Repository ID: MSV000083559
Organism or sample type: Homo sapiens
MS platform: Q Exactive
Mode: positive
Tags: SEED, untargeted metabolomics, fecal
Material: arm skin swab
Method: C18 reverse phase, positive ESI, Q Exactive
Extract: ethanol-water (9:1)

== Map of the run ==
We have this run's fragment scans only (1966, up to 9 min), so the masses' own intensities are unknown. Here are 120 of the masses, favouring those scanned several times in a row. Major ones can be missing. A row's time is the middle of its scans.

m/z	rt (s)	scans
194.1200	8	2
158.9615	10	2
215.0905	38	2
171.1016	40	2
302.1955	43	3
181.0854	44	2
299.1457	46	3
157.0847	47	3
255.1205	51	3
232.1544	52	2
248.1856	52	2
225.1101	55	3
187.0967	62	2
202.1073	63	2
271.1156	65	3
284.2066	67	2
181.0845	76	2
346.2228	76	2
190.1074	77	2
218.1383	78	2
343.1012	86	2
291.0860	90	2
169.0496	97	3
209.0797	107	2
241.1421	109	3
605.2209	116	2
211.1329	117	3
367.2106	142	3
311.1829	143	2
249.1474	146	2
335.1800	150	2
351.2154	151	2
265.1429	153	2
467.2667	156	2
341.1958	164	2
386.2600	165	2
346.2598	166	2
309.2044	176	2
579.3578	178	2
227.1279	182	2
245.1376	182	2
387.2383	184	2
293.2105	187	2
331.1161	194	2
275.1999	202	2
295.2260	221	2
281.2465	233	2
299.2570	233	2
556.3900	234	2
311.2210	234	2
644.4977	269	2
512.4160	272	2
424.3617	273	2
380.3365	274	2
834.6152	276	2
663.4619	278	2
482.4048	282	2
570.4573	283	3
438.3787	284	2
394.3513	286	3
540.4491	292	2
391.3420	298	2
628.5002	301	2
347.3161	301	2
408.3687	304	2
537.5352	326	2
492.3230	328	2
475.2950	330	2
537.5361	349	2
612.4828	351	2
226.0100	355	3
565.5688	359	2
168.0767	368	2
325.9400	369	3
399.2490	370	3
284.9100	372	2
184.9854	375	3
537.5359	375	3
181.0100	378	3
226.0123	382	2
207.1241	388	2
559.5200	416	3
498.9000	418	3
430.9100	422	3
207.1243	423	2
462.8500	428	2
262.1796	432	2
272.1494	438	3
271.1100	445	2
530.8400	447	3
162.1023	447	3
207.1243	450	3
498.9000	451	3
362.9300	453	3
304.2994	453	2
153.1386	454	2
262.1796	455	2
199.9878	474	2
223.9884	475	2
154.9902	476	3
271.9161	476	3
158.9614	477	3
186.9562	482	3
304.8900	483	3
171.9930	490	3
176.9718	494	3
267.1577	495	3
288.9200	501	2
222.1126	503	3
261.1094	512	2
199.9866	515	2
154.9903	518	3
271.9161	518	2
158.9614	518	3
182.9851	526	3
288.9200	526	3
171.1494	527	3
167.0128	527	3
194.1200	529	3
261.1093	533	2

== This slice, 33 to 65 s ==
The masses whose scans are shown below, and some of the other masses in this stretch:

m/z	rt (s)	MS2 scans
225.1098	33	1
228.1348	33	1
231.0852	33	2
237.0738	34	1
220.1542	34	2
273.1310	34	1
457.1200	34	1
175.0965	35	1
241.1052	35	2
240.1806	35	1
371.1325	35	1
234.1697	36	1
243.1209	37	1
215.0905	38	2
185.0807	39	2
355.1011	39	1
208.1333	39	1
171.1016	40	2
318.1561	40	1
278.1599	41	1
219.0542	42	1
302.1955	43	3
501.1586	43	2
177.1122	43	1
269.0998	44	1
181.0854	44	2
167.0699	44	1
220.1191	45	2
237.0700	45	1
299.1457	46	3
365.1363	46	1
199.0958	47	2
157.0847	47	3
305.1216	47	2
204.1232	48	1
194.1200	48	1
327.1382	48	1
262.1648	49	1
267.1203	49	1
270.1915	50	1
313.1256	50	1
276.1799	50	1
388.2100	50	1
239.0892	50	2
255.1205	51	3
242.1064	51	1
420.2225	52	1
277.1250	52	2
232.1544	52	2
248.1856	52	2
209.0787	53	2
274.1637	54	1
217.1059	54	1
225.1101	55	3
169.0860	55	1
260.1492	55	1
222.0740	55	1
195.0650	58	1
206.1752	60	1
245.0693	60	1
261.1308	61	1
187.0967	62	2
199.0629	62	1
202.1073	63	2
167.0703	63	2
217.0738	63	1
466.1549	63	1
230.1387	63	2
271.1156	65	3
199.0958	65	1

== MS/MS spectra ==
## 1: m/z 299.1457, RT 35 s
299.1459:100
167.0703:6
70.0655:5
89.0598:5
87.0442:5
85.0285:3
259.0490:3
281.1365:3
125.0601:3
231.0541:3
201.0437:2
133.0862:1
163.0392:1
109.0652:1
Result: Precursor loses H2O to 281.1365. Small ions: 89.0598 C4H9O2+, 87.0442 C4H7O2+, 85.0285 C4H5O2+, 70.0655 C4H8N+.

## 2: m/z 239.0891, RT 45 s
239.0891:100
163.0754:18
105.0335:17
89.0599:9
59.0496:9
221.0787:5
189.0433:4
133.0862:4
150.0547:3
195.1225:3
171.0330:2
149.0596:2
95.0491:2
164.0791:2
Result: Ion formula probably C10H16NaO5+. A better scan would help confirm this. Confidence 0.64.
Peak assignments:
59.0496: C3H7O+
89.0599: C4H9O2+
95.0491: C6H7O+
105.0335: C7H5O+
133.0862: C6H13O3+
149.0596: C9H9O2+
163.0754: C10H11O2+
221.0787: C10H14NaO4+ loss of H2O
239.0891: precursor

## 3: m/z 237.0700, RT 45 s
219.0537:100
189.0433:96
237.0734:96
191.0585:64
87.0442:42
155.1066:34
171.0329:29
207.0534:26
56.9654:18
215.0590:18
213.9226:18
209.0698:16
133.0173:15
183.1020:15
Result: No confident match or formula.

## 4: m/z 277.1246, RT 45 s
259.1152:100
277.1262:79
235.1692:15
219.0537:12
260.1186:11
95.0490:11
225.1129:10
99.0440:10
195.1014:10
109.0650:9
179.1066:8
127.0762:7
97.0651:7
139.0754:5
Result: Ion C10H22NaO7+, likely [M+Na]+ of C10H22O7; structure open. A better scan would help confirm this. Confidence 0.77.
Peak assignments:
95.0490: C6H7O+
97.0651: C6H9O+
99.0440: C5H7O2+
109.0650: C7H9O+
127.0762: C7H11O2+
139.0754: C8H11O2+
259.1152: C10H20NaO6+ loss of H2O
277.1262: precursor

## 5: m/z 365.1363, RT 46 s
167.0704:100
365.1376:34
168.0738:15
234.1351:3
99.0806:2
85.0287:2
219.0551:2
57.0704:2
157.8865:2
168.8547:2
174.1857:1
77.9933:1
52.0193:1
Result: Ion formula C20H22NaO5+; adduct and structure open. This ion alone may not settle the call. Confidence 0.91.
Peak assignments:
167.0704: C9H11O3+
365.1376: precursor

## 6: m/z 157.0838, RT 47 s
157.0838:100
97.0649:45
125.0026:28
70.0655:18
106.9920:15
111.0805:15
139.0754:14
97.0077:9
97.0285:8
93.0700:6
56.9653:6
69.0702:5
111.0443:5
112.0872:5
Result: No annotation.

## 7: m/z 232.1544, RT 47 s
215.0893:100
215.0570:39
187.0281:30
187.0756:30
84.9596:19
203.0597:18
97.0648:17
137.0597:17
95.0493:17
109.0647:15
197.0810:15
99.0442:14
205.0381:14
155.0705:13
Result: Ion C11H22NO4+, likely [M+NH4]+ of C11H18O4; structure open. Much of the strong signal is not assigned to this ion.

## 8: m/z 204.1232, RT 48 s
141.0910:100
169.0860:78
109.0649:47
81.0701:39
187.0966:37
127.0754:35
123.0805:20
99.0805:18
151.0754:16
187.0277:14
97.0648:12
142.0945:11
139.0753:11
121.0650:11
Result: Ion C9H18NO4+, likely [M+NH4]+ of C9H14O4; structure open. Confidence 0.90.
Peak assignments:
81.0701: C6H9+
97.0648: C6H9O+
99.0805: C6H11O+
109.0649: C7H9O+
121.0650: C8H9O+
127.0754: C7H11O2+ loss of C2H7NO2
139.0753: C8H11O2+
141.0910: C8H13O2+ loss of CH5NO2
151.0754: C9H11O2+ loss of 2 H2O + NH3
169.0860: C9H13O3+ loss of H2O + NH3
187.0966: C9H15O4+ loss of NH3

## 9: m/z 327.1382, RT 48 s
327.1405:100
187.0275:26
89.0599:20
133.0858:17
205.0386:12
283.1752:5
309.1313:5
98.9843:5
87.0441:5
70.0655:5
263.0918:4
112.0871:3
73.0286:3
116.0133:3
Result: Small ions: 89.0599 C4H9O2+, 87.0441 C4H7O2+, 73.0286 C3H5O2+, 70.0655 C4H8N+.

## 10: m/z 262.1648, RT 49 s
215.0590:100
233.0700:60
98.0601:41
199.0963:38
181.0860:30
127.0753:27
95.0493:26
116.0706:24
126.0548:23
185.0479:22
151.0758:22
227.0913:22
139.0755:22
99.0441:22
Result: Ion C12H24NO5+, likely [M+H]+ of C12H23NO5; structure open. A better scan would help confirm this. Confidence 0.81.
Peak assignments:
95.0493: C6H7O+
98.0601: C5H8NO+
99.0441: C5H7O2+
116.0706: C5H10NO2+
126.0548: C6H8NO2+
127.0753: C7H11O2+
139.0755: C8H11O2+
151.0758: C9H11O2+
181.0860: C10H13O3+
199.0963: C10H15O4+

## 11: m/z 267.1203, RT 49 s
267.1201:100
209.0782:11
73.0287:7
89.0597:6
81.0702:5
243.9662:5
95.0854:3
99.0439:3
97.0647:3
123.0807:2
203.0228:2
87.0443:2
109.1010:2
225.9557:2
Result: Small ions: 109.1010 C8H13+, 95.0854 C7H11+, 89.0597 C4H9O2+, 87.0443 C4H7O2+, 81.0702 C6H9+, 73.0287 C3H5O2+.

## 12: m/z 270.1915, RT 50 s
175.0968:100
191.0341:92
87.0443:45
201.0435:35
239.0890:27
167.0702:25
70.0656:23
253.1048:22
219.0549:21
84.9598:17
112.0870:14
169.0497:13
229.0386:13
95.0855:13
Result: Ion formula probably C11H28NO6+.

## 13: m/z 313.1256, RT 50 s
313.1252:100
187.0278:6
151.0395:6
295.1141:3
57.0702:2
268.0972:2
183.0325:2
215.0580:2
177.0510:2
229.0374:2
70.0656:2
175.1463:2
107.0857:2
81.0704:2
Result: Precursor loses H2O to 295.1141. Small ions: 107.0857 C8H11+, 81.0704 C6H9+, 70.0656 C4H8N+, 57.0702 C4H9+.

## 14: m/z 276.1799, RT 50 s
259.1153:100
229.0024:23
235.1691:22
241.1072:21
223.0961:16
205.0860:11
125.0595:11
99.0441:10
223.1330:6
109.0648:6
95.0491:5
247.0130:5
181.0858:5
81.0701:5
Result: Ion formula probably C13H26NO5+. This ion alone may not settle the call. Much of the strong signal is not assigned to this ion.

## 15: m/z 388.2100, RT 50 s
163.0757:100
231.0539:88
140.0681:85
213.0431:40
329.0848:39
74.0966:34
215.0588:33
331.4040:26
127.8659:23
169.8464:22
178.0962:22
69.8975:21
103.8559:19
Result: Ion formula probably C22H30NO5+. A better scan would help confirm this. Confidence 0.88.
Peak assignments:
74.0966: C4H12N+
163.0757: C10H11O2+

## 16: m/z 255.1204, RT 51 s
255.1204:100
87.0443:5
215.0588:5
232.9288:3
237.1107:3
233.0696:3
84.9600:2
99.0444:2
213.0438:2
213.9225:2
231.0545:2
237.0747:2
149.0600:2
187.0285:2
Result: Precursor loses H2O to 237.1107. Small ions: 87.0443 C4H7O2+.

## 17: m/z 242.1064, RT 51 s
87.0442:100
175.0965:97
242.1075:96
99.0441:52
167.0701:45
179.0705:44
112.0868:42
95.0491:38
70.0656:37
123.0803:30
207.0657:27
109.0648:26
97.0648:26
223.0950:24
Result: Small ions: 70.0656 C4H8N+.

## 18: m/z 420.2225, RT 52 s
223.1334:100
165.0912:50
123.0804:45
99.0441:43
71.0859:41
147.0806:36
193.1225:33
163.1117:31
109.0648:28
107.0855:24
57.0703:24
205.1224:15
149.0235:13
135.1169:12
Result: Ion C19H34NO9+, likely [M+NH4]+ of C19H30O9; structure open. A better scan would help confirm this. Confidence 0.87.
Peak assignments:
57.0703: C4H9+
71.0859: C5H11+
99.0441: C5H7O2+
107.0855: C8H11+
109.0648: C7H9O+
135.1169: C10H15+
147.0806: C10H11O+
149.0235: C8H5O3+
163.1117: C11H15O+
165.0912: C10H13O2+
193.1225: C12H17O2+
205.1224: C13H17O2+
223.1334: C13H19O3+

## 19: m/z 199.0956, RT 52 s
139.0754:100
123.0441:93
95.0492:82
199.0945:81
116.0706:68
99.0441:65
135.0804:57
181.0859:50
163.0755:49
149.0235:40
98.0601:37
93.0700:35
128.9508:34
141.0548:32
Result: Precursor loses H2O to 181.0859, 2 H2O to 163.0755, C2H4O2 to 139.0754, CH2O2 + H2O to 135.0804. Small ions: 93.0700 C7H9+.

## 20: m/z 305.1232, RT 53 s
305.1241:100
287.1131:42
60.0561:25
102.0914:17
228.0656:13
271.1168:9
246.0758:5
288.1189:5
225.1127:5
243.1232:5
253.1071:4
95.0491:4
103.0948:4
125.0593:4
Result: Ranked ion formulas (unconfirmed): C14H17N4O4+, score 0.68. Top candidate: [M+H]+ of C14H16N4O4. Under C14H17N4O4+: fragment formulas: 287.1131 C14H15N4O3+, 246.0758 C13H12NO4+, 243.1232 C13H15N4O+, 228.0656 C13H10NO3+, 125.0593 C7H9O2+, 102.0914 C5H12NO+, 95.0491 C6H7O+. Precursor loses H2O to 287.1131.

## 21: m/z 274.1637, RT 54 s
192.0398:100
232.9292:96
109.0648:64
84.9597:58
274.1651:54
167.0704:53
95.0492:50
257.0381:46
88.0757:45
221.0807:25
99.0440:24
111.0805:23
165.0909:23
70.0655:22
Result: Small ions: 88.0757 C4H10NO+, 70.0655 C4H8N+.

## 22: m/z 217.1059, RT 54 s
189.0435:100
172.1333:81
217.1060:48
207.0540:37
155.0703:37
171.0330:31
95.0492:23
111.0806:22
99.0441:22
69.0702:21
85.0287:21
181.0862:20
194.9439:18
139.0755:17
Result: Ion formula probably C9H14N4NaO+. A better scan would help confirm this.

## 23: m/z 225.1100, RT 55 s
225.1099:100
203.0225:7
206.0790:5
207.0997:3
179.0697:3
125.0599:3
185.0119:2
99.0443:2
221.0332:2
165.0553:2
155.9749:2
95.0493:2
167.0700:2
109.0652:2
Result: Precursor loses H2O to 207.0997, C2H6O to 179.0697.

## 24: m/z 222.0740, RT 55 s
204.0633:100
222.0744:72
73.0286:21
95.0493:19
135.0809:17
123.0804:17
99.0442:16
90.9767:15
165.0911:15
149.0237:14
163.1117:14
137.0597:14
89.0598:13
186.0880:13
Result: Ion formula probably C11H12NO4+. A better scan would help confirm this. Confidence 0.72.
Peak assignments:
73.0286: C3H5O2+
95.0493: C6H7O+
99.0442: C5H7O2+
135.0809: C9H11O+ loss of C2HNO3
137.0597: C8H9O2+ loss of C3H3NO2
149.0237: C8H5O3+ loss of C3H7NO
222.0744: precursor

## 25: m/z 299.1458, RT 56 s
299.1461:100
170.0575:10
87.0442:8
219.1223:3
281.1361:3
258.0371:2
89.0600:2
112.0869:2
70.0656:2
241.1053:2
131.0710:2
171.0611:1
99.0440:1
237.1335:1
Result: Precursor loses H2O to 281.1361. Small ions: 89.0600 C4H9O2+, 87.0442 C4H7O2+, 70.0656 C4H8N+.

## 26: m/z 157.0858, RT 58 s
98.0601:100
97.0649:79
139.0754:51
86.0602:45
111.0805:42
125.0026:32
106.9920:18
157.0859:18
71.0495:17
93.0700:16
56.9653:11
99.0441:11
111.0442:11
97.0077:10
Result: Ion formula C8H13O3+; adduct and structure open. A better scan would help confirm this. Confidence 0.97.
Peak assignments:
71.0495: C4H7O+ loss of C4H6O2
93.0700: C7H9+ loss of CH2O2 + H2O
97.0649: C6H9O+ loss of C2H4O2
99.0441: C5H7O2+ loss of C3H6O
111.0442: C6H7O2+ loss of C2H6O
111.0805: C7H11O+ loss of CH2O2
139.0754: C8H11O2+ loss of H2O
157.0859: precursor

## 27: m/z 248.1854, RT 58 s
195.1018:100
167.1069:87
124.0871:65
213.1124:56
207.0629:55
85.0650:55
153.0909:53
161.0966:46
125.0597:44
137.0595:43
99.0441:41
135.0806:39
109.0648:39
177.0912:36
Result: Ion C12H26NO4+, likely [M+NH4]+ of C12H22O4; structure open. Confidence 0.85.
Peak assignments:
85.0650: C5H9O+
99.0441: C5H7O2+
109.0648: C7H9O+
125.0597: C7H9O2+
135.0806: C9H11O+
153.0909: C9H13O2+
167.1069: C10H15O2+

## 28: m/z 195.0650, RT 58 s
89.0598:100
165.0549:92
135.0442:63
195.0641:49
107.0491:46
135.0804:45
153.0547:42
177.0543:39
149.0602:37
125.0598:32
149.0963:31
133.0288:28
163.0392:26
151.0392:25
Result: Ion formula C10H11O4+; adduct and structure open. Confidence 0.98.
Peak assignments:
107.0491: C7H7O+ loss of C3H4O3
125.0598: C7H9O2+ loss of C3H2O2
133.0288: C8H5O2+ loss of C2H6O2
135.0442: C8H7O2+ loss of C2H4O2
149.0602: C9H9O2+ loss of CH2O2
151.0392: C8H7O3+ loss of C2H4O
153.0547: C8H9O3+ loss of C2H2O
163.0392: C9H7O3+ loss of CH4O
165.0549: C9H9O3+ loss of CH2O
177.0543: C10H9O3+ loss of H2O
195.0641: precursor

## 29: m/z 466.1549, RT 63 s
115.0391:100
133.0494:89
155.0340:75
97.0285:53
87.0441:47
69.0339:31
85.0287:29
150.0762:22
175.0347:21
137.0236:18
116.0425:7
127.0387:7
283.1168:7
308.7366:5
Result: Ion formula C18H28NO13+; adduct and structure open. Confidence 1.00.
Peak assignments:
69.0339: C4H5O+
85.0287: C4H5O2+
87.0441: C4H7O2+
97.0285: C5H5O2+
115.0391: C5H7O3+
127.0387: C6H7O3+
133.0494: C5H9O4+
137.0236: C7H5O3+
150.0762: C5H12NO4+
155.0340: C7H7O4+
283.1168: C14H19O6+

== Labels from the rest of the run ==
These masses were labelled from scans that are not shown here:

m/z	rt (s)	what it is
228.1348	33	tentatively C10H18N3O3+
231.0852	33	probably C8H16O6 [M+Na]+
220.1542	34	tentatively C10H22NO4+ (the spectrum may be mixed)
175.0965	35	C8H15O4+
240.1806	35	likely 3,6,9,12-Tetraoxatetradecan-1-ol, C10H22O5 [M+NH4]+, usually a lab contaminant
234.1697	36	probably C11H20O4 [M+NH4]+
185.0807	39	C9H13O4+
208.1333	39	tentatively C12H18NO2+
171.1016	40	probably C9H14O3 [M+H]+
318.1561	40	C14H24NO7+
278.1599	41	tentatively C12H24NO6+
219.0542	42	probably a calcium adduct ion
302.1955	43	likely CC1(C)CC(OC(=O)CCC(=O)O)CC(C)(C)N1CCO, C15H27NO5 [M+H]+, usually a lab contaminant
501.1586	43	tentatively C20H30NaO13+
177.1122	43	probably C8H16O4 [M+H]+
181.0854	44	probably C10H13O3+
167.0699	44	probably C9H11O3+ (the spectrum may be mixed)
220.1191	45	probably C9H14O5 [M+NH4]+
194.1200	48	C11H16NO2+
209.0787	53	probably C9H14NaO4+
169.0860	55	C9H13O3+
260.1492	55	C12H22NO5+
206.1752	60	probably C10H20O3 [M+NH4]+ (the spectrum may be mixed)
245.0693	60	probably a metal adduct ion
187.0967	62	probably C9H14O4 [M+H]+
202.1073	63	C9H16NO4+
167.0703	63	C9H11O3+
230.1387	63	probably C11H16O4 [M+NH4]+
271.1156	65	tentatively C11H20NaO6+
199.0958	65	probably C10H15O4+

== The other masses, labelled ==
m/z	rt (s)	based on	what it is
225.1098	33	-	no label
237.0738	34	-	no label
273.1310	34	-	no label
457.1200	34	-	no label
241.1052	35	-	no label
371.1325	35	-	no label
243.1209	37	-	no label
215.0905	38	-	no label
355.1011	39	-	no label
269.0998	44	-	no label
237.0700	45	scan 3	no label
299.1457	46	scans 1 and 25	no label
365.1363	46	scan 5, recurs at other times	probably C20H22NaO5+ (perhaps background, or a peak's tail)
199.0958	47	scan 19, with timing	probably [M+Na]+ of the molecule that gives 177.1122 (C8H16O4)
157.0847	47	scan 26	probably C8H13O3+
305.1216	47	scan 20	no label
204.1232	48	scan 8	probably C9H14O4 [M+NH4]+
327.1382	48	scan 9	no label
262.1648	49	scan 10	probably C12H23NO5 [M+H]+
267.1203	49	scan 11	no label
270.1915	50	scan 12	tentatively C11H28NO6+
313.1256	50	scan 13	no label
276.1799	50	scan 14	tentatively C13H26NO5+ (the spectrum may be mixed)
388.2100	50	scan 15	tentatively C22H30NO5+
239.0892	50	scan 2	tentatively C10H16NaO5+
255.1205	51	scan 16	no label
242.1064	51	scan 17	no label
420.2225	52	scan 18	probably C19H30O9 [M+NH4]+
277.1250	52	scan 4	probably C10H22O7 [M+Na]+
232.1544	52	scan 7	probably C11H18O4 [M+NH4]+ (the spectrum may be mixed)
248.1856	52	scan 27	probably C12H22O4 [M+NH4]+
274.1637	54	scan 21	no label
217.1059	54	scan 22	tentatively C9H14N4NaO+
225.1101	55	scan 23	no label
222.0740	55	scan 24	tentatively C11H12NO4+
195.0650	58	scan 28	C10H11O4+
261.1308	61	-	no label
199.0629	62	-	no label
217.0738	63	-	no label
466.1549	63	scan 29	C18H28NO13+

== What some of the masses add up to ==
- At 43 s, 2 masses probably come from one molecule, C8H16O4: 177.1122 [M+H]+ and 199.0958 [M+Na]+.